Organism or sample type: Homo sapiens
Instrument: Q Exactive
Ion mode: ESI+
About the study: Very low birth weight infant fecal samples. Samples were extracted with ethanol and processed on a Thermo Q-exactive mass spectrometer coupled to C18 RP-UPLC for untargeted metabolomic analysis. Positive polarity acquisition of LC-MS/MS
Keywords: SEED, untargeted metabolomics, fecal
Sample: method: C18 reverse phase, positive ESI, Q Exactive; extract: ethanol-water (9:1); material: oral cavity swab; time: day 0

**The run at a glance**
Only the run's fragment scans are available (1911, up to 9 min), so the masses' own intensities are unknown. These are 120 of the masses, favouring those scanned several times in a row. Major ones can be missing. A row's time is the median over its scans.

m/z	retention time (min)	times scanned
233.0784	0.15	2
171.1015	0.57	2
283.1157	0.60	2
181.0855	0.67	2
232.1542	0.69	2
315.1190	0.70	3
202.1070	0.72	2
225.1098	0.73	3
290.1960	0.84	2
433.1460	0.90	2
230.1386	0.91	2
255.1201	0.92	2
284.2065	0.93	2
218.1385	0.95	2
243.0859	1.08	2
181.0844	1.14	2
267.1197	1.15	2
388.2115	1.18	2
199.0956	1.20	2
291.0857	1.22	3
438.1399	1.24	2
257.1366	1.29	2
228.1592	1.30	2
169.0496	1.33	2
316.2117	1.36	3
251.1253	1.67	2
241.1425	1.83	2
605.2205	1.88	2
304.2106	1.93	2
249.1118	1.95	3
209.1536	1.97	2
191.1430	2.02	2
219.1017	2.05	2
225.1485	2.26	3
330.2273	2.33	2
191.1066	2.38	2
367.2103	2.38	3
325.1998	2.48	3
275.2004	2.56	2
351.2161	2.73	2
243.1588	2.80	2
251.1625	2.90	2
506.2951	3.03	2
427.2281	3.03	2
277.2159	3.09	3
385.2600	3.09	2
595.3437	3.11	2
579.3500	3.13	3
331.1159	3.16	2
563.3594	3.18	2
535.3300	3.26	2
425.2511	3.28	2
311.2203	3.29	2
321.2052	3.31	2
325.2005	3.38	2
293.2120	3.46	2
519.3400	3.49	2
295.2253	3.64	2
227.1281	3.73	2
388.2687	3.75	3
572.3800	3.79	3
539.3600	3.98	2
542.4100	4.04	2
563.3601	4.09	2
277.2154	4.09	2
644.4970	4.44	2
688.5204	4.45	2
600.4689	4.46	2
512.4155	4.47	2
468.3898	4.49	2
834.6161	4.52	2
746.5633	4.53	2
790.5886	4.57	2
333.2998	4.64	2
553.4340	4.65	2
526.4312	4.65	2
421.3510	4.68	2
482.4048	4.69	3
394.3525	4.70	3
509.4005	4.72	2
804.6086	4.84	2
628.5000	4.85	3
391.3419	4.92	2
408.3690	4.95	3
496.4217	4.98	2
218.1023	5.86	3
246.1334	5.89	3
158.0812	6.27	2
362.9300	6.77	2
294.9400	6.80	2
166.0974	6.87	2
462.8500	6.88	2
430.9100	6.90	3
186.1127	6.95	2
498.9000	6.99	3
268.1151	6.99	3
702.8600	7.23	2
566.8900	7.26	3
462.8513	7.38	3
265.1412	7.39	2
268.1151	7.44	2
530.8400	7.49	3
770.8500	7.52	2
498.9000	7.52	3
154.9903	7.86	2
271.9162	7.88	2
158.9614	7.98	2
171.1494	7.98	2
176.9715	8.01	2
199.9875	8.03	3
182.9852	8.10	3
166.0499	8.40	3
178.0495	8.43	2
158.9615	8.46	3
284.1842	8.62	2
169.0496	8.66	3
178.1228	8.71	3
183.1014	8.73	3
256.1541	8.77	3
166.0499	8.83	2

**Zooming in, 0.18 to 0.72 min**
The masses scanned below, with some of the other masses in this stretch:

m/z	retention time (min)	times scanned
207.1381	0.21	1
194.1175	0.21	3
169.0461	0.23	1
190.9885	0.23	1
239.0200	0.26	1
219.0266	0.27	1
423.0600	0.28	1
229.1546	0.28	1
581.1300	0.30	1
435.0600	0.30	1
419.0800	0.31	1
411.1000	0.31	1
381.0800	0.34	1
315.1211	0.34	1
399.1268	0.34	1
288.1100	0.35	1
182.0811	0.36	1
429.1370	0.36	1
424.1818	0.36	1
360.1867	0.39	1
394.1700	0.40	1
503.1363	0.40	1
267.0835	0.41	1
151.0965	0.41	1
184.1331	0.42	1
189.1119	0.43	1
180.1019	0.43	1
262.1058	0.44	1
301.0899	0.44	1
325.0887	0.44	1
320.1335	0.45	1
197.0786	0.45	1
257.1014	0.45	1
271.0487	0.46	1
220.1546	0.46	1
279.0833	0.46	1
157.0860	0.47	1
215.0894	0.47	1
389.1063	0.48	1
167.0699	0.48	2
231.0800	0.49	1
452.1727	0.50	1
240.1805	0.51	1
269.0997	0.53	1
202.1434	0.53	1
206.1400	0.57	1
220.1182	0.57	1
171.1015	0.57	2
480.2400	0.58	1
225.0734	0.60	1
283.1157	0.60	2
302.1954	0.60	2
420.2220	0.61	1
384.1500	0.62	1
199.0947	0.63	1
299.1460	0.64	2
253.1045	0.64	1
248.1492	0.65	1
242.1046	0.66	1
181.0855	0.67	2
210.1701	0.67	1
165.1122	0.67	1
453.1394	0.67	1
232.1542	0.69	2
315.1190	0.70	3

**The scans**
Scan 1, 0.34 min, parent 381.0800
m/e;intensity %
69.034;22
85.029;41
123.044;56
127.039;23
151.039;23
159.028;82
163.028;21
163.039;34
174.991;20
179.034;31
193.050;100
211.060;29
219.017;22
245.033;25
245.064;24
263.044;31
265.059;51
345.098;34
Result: Ion formula probably C15H18NaO10+. This scan alone may not settle the call. Confidence 0.73.
Peak assignments:
- 245.064: C8H14NaO7+
- 211.060: C10H11O5+
- 193.050: C10H9O4+
- 179.034: C9H7O4+
- 163.039: C9H7O3+
- 159.028: C6H7O5+
- 151.039: C8H7O3+
- 127.039: C6H7O3+
- 123.044: C7H7O2+
- 85.029: C4H5O2+
- 69.034: C4H5O+

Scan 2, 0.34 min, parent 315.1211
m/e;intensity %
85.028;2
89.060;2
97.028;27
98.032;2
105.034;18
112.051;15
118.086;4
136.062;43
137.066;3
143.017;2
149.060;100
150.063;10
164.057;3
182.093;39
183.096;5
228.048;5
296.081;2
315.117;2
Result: Tentatively Diethylene glycol dibenzoate, O=C(OCCOCCOC(=O)c1ccccc1)c1ccccc1 (C18H18O5, [M+H]+). This scan alone may not settle the call. Confidence 0.68.
Peak assignments:
- 182.093: C10H14O3+•
- 149.060: C9H9O2+
- 105.034: C7H5O+
- 97.028: C5H5O2+
Structure candidates for C18H18O5 [M+H]+, most likely first:
- Diethylene glycol dibenzoate, O=C(OCCOCCOC(=O)c1ccccc1)c1ccccc1: 0.68
- something else: 0.32

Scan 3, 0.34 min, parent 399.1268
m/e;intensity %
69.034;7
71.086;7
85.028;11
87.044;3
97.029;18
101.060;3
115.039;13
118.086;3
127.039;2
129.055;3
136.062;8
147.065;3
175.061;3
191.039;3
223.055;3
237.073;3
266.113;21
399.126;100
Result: C16H24NaO10+; most likely C16H24O10 as [M+Na]+. No structure assigned. This scan alone may not settle the call. Confidence 0.75.
Peak assignments:
- 399.126: C16H24NaO10+ precursor
- 237.073: C10H14NaO5+
- 175.061: C7H11O5+
- 147.065: C6H11O4+
- 129.055: C6H9O3+
- 127.039: C6H7O3+
- 115.039: C5H7O3+
- 101.060: C5H9O2+
- 97.029: C5H5O2+
- 87.044: C4H7O2+
- 85.028: C4H5O2+
- 71.086: C5H11+
- 69.034: C4H5O+
Structure candidates for C16H24O10 [M+Na]+, most likely first:
- loganic acid, CC1C(O)CC2C(C(=O)O)=COC(OC3OC(CO)C(O)C(O)C3O)C21: 0.16
- something else: 0.84

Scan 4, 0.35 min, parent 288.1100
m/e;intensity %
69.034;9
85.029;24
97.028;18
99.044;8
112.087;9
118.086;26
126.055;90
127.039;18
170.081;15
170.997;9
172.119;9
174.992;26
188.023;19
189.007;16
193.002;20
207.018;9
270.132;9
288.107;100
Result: Fragments with one fitting formula: 118.086 C5H12NO2+, 85.029 C4H5O2+.

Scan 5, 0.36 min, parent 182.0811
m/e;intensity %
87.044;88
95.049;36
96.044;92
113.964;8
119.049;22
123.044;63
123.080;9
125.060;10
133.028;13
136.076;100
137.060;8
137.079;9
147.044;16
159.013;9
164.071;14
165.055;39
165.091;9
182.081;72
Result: Tentatively Tyrosine, NC(Cc1ccc(O)cc1)C(=O)O (C9H11NO3, [M+H]+). Confidence 0.65.
Peak assignments:
- 182.081: C9H12NO3+ precursor
- 165.055: C9H9O3+
- 164.071: C9H10NO2+
- 147.044: C9H7O2+
- 137.060: C8H9O2+
- 136.076: C8H10NO+
- 133.028: C8H5O2+
- 125.060: C7H9O2+
- 123.044: C7H7O2+
- 119.049: C8H7O+
- 96.044: C5H6NO+
- 95.049: C6H7O+
- 87.044: C4H7O2+
Structure candidates for C9H11NO3 [M+H]+, most likely first:
- Tyrosine, NC(Cc1ccc(O)cc1)C(=O)O: 0.65
- something else: 0.35

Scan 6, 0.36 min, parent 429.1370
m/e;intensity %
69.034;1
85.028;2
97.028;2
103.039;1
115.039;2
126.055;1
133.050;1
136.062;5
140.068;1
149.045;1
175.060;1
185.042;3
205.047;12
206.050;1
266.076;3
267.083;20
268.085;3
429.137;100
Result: Tentatively COc1cc(C(O)C(O)CO)cc(OC)c1OC1OC(CO)C(O)C(O)C1O or a related isomer (C17H26O11, [M+Na]+). Confidence 0.68. Likely class: Organooxygen compounds.
Peak assignments:
- 429.137: C17H26NaO11+ precursor
- 267.083: C11H16NaO6+
- 266.076: C11H15NaO6+•
- 205.047: C9H10NaO4+
- 185.042: C6H10NaO5+
- 175.060: C7H11O5+
- 149.045: C5H9O5+
- 115.039: C5H7O3+
- 97.028: C5H5O2+
- 85.028: C4H5O2+

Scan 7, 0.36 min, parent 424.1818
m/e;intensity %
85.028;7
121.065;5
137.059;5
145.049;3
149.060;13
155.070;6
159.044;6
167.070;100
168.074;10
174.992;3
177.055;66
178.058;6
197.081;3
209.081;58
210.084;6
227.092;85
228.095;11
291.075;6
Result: Elutes with scan 6, and together they fit one molecule, C17H26O11, as [M+Na]+ there and [M+NH4]+ here. That would make the ion C17H30NO11+.
Peak assignments:
- 227.092: C11H15O5+
- 209.081: C11H13O4+
- 177.055: C10H9O3+
- 167.070: C9H11O3+
- 159.044: C10H7O2+
- 155.070: C8H11O3+
- 149.060: C9H9O2+
- 137.059: C8H9O2+
- 121.065: C8H9O+
- 85.028: C4H5O2+
Structure candidates for C17H26O11 [M+NH4]+, most likely first:
- COc1cc(C(O)C(O)CO)cc(OC)c1OC1OC(CO)C(O)C(O)C1O: 0.15
- COc1cc(C(O)C(CO)OC2OC(CO)C(O)C(O)C2O)cc(OC)c1O: 0.13
- COc1cc(C(OC2OC(CO)C(O)C(O)C2O)C(O)CO)cc(OC)c1O: 0.12
- COc1cc(C(O)C(O)COC2OC(CO)C(O)C(O)C2O)cc(OC)c1O: 0.03
- something else: 0.57

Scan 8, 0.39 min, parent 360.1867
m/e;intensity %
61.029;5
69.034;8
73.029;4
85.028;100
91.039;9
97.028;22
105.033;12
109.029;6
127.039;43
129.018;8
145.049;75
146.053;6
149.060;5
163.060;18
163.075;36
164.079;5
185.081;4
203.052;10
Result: Ion formula probably C13H30NO10+. This scan alone may not settle the call. Confidence 0.75.
Peak assignments:
- 185.081: C9H13O4+
- 163.075: C10H11O2+
- 163.060: C6H11O5+
- 149.060: C9H9O2+
- 145.049: C6H9O4+
- 129.018: C5H5O4+
- 127.039: C6H7O3+
- 109.029: C6H5O2+
- 105.033: C7H5O+
- 97.028: C5H5O2+
- 91.039: C3H7O3+
- 85.028: C4H5O2+
- 73.029: C3H5O2+
- 69.034: C4H5O+
- 61.029: C2H5O2+

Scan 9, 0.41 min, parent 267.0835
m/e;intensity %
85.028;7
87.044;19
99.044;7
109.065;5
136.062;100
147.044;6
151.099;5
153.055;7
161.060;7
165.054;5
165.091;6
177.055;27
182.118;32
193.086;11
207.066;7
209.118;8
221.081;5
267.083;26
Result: Ion formula probably C11H16NaO6+. Much of the strong signal is not assigned to this ion.

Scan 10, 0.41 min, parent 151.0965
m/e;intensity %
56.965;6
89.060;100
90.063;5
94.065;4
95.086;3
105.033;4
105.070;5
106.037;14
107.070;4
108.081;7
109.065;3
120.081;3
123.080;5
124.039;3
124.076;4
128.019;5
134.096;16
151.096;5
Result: C6H15O4+; most likely C6H14O4 as [M+H]+. No structure assigned. This scan alone may not settle the call. Confidence 0.84.
Peak assignments:
- 151.096: C6H15O4+ precursor
- 89.060: C4H9O2+
Structure candidates for C6H14O4 [M+H]+, most likely first:
- Triethylene glycol, OCCOCCOCCO: 0.44
- something else: 0.56

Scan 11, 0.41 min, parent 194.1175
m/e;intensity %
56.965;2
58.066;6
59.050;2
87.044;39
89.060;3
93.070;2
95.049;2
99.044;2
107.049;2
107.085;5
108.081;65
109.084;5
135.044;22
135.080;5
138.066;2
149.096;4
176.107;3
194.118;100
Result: Composition C11H16NO2+; not identified further. Confidence 0.99.
Peak assignments:
- 194.118: C11H16NO2+ precursor
- 176.107: C11H14NO+
- 149.096: C10H13O+
- 135.044: C8H7O2+
- 108.081: C7H10N+
- 107.085: C8H11+
- 87.044: C4H7O2+
- 58.066: C3H8N+

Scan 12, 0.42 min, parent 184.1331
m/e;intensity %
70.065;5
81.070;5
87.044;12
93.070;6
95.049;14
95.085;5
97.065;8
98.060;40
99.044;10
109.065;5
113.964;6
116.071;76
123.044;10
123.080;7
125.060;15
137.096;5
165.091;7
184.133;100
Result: C10H18NO2+; most likely C10H17NO2 as [M+H]+. No structure assigned. Confidence 0.90.
Peak assignments:
- 184.133: C10H18NO2+ precursor
- 137.096: C9H13O+
- 125.060: C7H9O2+
- 116.071: C5H10NO2+
- 109.065: C7H9O+
- 99.044: C5H7O2+
- 98.060: C5H8NO+
- 97.065: C6H9O+
- 95.085: C7H11+
- 95.049: C6H7O+
- 93.070: C7H9+
- 87.044: C4H7O2+
- 81.070: C6H9+
- 70.065: C4H8N+

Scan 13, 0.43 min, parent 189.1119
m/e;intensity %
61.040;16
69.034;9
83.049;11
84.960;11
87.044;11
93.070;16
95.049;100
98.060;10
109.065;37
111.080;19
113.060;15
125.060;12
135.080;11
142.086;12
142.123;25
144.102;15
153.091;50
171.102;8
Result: C9H17O4+; most likely C9H16O4 as [M+H]+. No structure assigned. Confidence 0.80.
Peak assignments:
- 171.102: C9H15O3+
- 153.091: C9H13O2+
- 125.060: C7H9O2+
- 113.060: C6H9O2+
- 111.080: C7H11O+
- 109.065: C7H9O+
- 95.049: C6H7O+
- 93.070: C7H9+
- 87.044: C4H7O2+
- 83.049: C5H7O+
- 69.034: C4H5O+

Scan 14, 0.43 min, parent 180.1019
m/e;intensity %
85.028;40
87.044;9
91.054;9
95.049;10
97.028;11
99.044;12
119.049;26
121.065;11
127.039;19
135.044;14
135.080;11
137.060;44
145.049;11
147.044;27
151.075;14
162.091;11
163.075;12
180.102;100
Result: Losses from the precursor: NH3 to 163.075, H2O to 162.091, C2H7N to 135.044. Tentative formulas, best first: C10H14NO2+, score 0.85. If right, neutral C10H13NO2, [M+H]+. If C10H14NO2+: fragments: 163.075 C10H11O2+, 162.091 C10H12NO+, 151.075 C9H11O2+, 137.060 C8H9O2+, 135.044 C8H7O2+, 121.065 C8H9O+, 119.049 C8H7O+, 99.044 C5H7O2+, 97.028 C5H5O2+, 95.049 C6H7O+, 91.054 C7H7+, 87.044 C4H7O2+, 85.028 C4H5O2+.

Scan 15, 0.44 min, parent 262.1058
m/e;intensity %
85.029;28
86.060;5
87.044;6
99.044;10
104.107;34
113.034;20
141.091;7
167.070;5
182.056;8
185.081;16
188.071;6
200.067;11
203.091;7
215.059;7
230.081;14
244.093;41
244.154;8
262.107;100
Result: Ion formula probably C14H16NO4+. This scan alone may not settle the call.

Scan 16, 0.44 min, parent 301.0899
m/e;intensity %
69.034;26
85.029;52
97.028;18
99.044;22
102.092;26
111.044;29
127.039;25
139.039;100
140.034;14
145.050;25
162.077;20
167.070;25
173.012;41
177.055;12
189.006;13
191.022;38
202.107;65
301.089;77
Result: Composition C11H18NaO8+; not identified further. This scan alone may not settle the call. Confidence 0.94.
Peak assignments:
- 301.089: C11H18NaO8+ precursor
- 177.055: C10H9O3+
- 167.070: C9H11O3+
- 145.050: C6H9O4+
- 139.039: C7H7O3+
- 127.039: C6H7O3+
- 111.044: C6H7O2+
- 99.044: C5H7O2+
- 97.028: C5H5O2+
- 85.029: C4H5O2+
- 69.034: C4H5O+

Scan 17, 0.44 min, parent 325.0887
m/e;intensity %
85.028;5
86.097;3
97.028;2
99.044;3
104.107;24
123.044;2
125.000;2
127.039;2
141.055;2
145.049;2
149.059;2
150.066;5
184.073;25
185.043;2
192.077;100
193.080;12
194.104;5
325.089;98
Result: Ion formula probably C13H18NaO8+. Confidence 0.85.
Peak assignments:
- 325.089: C13H18NaO8+ precursor
- 85.028: C4H5O2+

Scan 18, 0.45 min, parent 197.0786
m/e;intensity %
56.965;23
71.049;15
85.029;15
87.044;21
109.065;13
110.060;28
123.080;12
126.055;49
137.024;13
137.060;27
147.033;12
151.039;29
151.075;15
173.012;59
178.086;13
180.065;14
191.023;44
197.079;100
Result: Fragments with one fitting formula: 87.044 C4H7O2+, 85.029 C4H5O2+.

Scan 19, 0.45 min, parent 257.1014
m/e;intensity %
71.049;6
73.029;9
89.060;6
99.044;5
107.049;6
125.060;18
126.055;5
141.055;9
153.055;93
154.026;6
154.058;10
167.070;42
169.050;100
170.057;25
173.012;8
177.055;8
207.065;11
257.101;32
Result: Ion formula probably C12H17O6+. Confidence 0.56.
Peak assignments:
- 257.101: C12H17O6+ precursor
- 207.065: C11H11O4+
- 177.055: C10H9O3+
- 170.057: C8H10O4+•
- 169.050: C8H9O4+
- 167.070: C9H11O3+
- 153.055: C8H9O3+
- 141.055: C7H9O3+
- 125.060: C7H9O2+
- 107.049: C7H7O+
- 99.044: C5H7O2+
- 89.060: C4H9O2+
- 73.029: C3H5O2+
- 71.049: C4H7O+

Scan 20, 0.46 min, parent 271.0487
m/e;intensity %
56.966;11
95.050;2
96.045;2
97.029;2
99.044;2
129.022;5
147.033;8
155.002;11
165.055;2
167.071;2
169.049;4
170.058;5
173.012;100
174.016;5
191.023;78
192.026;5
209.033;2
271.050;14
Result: Reads as metal adduct ion. Confidence 0.67.

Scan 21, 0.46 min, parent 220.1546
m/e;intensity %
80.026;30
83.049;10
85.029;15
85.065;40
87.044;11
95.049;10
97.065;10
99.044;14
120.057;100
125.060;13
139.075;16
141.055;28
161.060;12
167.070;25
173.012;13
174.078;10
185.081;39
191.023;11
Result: Fragments with one fitting formula: 87.044 C4H7O2+.

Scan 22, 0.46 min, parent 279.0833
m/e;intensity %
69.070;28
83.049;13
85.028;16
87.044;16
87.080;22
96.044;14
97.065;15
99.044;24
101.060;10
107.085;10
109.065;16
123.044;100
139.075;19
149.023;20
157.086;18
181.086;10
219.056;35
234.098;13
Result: Fragments with one fitting formula: 107.085 C8H11+, 87.044 C4H7O2+, 85.028 C4H5O2+, 69.070 C5H9+.

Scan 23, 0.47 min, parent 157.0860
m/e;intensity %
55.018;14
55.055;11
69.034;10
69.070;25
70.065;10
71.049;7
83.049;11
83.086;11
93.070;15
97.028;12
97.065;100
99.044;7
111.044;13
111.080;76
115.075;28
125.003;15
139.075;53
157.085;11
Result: Losses from the precursor: H2O to 139.075, C2H2O to 115.075, CH2O2 to 111.080, C2H4O2 to 97.065. Fragments with one fitting formula: 93.070 C7H9+, 83.086 C6H11+, 69.070 C5H9+, 55.055 C4H7+, 55.018 C3H3O+.

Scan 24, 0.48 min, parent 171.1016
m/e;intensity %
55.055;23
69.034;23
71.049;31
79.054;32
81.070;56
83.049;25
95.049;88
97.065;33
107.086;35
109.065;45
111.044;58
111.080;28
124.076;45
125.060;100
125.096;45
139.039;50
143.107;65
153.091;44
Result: Composition C9H15O3+; not identified further. Confidence 1.00.
Peak assignments:
- 153.091: C9H13O2+
- 143.107: C8H15O2+
- 125.060: C7H9O2+
- 111.080: C7H11O+
- 111.044: C6H7O2+
- 109.065: C7H9O+
- 107.086: C8H11+
- 97.065: C6H9O+
- 95.049: C6H7O+
- 83.049: C5H7O+
- 81.070: C6H9+
- 79.054: C6H7+
- 71.049: C4H7O+
- 69.034: C4H5O+
- 55.055: C4H7+

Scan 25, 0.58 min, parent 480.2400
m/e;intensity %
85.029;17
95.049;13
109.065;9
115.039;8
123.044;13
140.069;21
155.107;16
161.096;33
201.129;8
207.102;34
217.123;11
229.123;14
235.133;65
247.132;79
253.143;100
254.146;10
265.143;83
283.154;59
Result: C21H38NO11+; most likely C21H34O11 as [M+NH4]+. No structure assigned. Confidence 0.97.
Peak assignments:
- 283.154: C15H23O5+
- 253.143: C14H21O4+
- 247.132: C15H19O3+
- 235.133: C14H19O3+
- 229.123: C15H17O2+
- 217.123: C14H17O2+
- 207.102: C12H15O3+
- 201.129: C14H17O+
- 161.096: C11H13O+
- 155.107: C9H15O2+
- 123.044: C7H7O2+
- 115.039: C5H7O3+
- 109.065: C7H9O+
- 95.049: C6H7O+
- 85.029: C4H5O2+

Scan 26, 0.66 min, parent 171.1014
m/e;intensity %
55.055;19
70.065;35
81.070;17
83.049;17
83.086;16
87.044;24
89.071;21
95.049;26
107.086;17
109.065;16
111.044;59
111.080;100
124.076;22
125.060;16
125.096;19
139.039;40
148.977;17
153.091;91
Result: Losses from the precursor: H2O to 153.091, C2H6O to 125.060, C2H4O2 to 111.080, CH2O2 + H2O to 107.086. Fragments with one fitting formula: 107.086 C8H11+, 87.044 C4H7O2+, 83.086 C6H11+, 81.070 C6H9+, 55.055 C4H7+.

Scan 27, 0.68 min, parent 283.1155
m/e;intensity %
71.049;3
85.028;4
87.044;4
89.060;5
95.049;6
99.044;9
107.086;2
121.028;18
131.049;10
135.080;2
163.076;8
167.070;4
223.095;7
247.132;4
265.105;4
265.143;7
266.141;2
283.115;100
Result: Ion formula probably C12H20NaO6+. This scan alone may not settle the call. Confidence 0.74.
Peak assignments:
- 283.115: C12H20NaO6+ precursor
- 265.105: C12H18NaO5+
- 223.095: C10H16NaO4+
- 167.070: C9H11O3+
- 163.076: C10H11O2+
- 131.049: C9H7O+
- 121.028: C7H5O2+
- 107.086: C8H11+
- 99.044: C5H7O2+
- 95.049: C6H7O+
- 89.060: C4H9O2+
- 87.044: C4H7O2+
- 85.028: C4H5O2+
- 71.049: C4H7O+

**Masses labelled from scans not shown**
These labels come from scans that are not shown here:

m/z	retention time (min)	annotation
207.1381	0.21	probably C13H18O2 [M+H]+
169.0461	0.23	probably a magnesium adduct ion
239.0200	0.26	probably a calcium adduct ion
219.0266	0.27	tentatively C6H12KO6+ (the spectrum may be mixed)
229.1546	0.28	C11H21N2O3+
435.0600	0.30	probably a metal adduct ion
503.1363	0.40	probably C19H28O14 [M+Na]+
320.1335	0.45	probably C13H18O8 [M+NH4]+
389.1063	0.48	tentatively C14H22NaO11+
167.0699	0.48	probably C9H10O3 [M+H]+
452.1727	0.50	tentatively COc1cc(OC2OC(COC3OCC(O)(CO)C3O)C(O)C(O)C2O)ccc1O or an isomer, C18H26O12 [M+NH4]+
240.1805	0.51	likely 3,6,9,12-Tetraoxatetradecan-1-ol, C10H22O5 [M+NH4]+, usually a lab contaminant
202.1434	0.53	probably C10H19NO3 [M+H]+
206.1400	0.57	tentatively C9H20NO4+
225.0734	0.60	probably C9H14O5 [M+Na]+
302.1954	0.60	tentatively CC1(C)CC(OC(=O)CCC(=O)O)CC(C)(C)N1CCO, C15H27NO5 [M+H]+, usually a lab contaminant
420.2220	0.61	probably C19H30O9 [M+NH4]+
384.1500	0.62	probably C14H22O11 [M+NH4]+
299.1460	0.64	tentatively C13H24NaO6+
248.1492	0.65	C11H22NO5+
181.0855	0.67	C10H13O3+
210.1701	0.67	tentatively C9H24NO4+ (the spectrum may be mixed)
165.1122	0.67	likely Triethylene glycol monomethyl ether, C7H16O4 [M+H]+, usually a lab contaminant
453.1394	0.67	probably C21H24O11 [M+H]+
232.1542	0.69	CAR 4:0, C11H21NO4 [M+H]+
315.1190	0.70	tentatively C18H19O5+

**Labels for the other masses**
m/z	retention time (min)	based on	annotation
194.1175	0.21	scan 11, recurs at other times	C11H16NO2+ (perhaps background, or a peak's tail)
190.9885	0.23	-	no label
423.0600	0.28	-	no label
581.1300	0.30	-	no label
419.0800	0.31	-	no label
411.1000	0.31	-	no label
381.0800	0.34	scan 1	tentatively C15H18NaO10+
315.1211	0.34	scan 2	tentatively Diethylene glycol dibenzoate, C18H18O5 [M+H]+, usually a lab contaminant
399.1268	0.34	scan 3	probably C16H24O10 [M+Na]+
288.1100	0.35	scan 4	no label
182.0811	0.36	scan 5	tentatively Tyrosine, C9H11NO3 [M+H]+
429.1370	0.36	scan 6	tentatively COc1cc(C(O)C(O)CO)cc(OC)c1OC1OC(CO)C(O)C(O)C1O or an isomer, C17H26O11 [M+Na]+
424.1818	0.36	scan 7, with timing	probably [M+NH4]+ of the molecule that gives 429.1370 (C17H26O11)
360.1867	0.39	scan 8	tentatively C13H30NO10+
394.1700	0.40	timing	probably [M+NH4]+ of the molecule that gives 399.1268 (C16H24O10)
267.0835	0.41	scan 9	tentatively C11H16NaO6+ (the spectrum may be mixed)
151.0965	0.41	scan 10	probably C6H14O4 [M+H]+
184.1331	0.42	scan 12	probably C10H17NO2 [M+H]+
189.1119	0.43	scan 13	probably C9H16O4 [M+H]+
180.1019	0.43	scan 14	no label
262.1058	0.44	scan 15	tentatively C14H16NO4+
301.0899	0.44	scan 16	probably C11H18NaO8+
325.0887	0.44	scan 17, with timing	probably [M+Na]+ of the molecule that gives 320.1335 (C13H18O8)
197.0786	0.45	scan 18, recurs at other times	no label (perhaps background, or a peak's tail)
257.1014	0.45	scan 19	tentatively C12H17O6+
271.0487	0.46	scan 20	probably a metal adduct ion
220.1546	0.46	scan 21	no label
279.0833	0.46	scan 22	no label
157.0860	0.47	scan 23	no label
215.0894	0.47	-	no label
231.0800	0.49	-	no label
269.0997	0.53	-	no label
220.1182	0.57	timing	probably [M+NH4]+ of the molecule that gives 225.0734 (C9H14O5)
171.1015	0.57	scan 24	C9H15O3+
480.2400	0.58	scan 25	probably C21H34O11 [M+NH4]+
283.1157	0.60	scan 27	tentatively C12H20NaO6+
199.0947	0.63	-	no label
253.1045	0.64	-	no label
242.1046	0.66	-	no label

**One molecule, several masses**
- At 0.34 min, 2 masses probably come from one molecule, C16H24O10: 399.1268 [M+Na]+ and 394.1700 [M+NH4]+.
- At 0.36 min, 2 masses probably come from one molecule, tentatively COc1cc(C(O)C(O)CO)cc(OC)c1OC1OC(CO)C(O)C(O)C1O or an isomer (C17H26O11): 429.1370 [M+Na]+ and 424.1818 [M+NH4]+.
- At 0.45 min, 2 masses probably come from one molecule, C13H18O8: 320.1335 [M+NH4]+ and 325.0887 [M+Na]+.
- At 0.60 min, 2 masses probably come from one molecule, C9H14O5: 225.0734 [M+Na]+ and 220.1182 [M+NH4]+.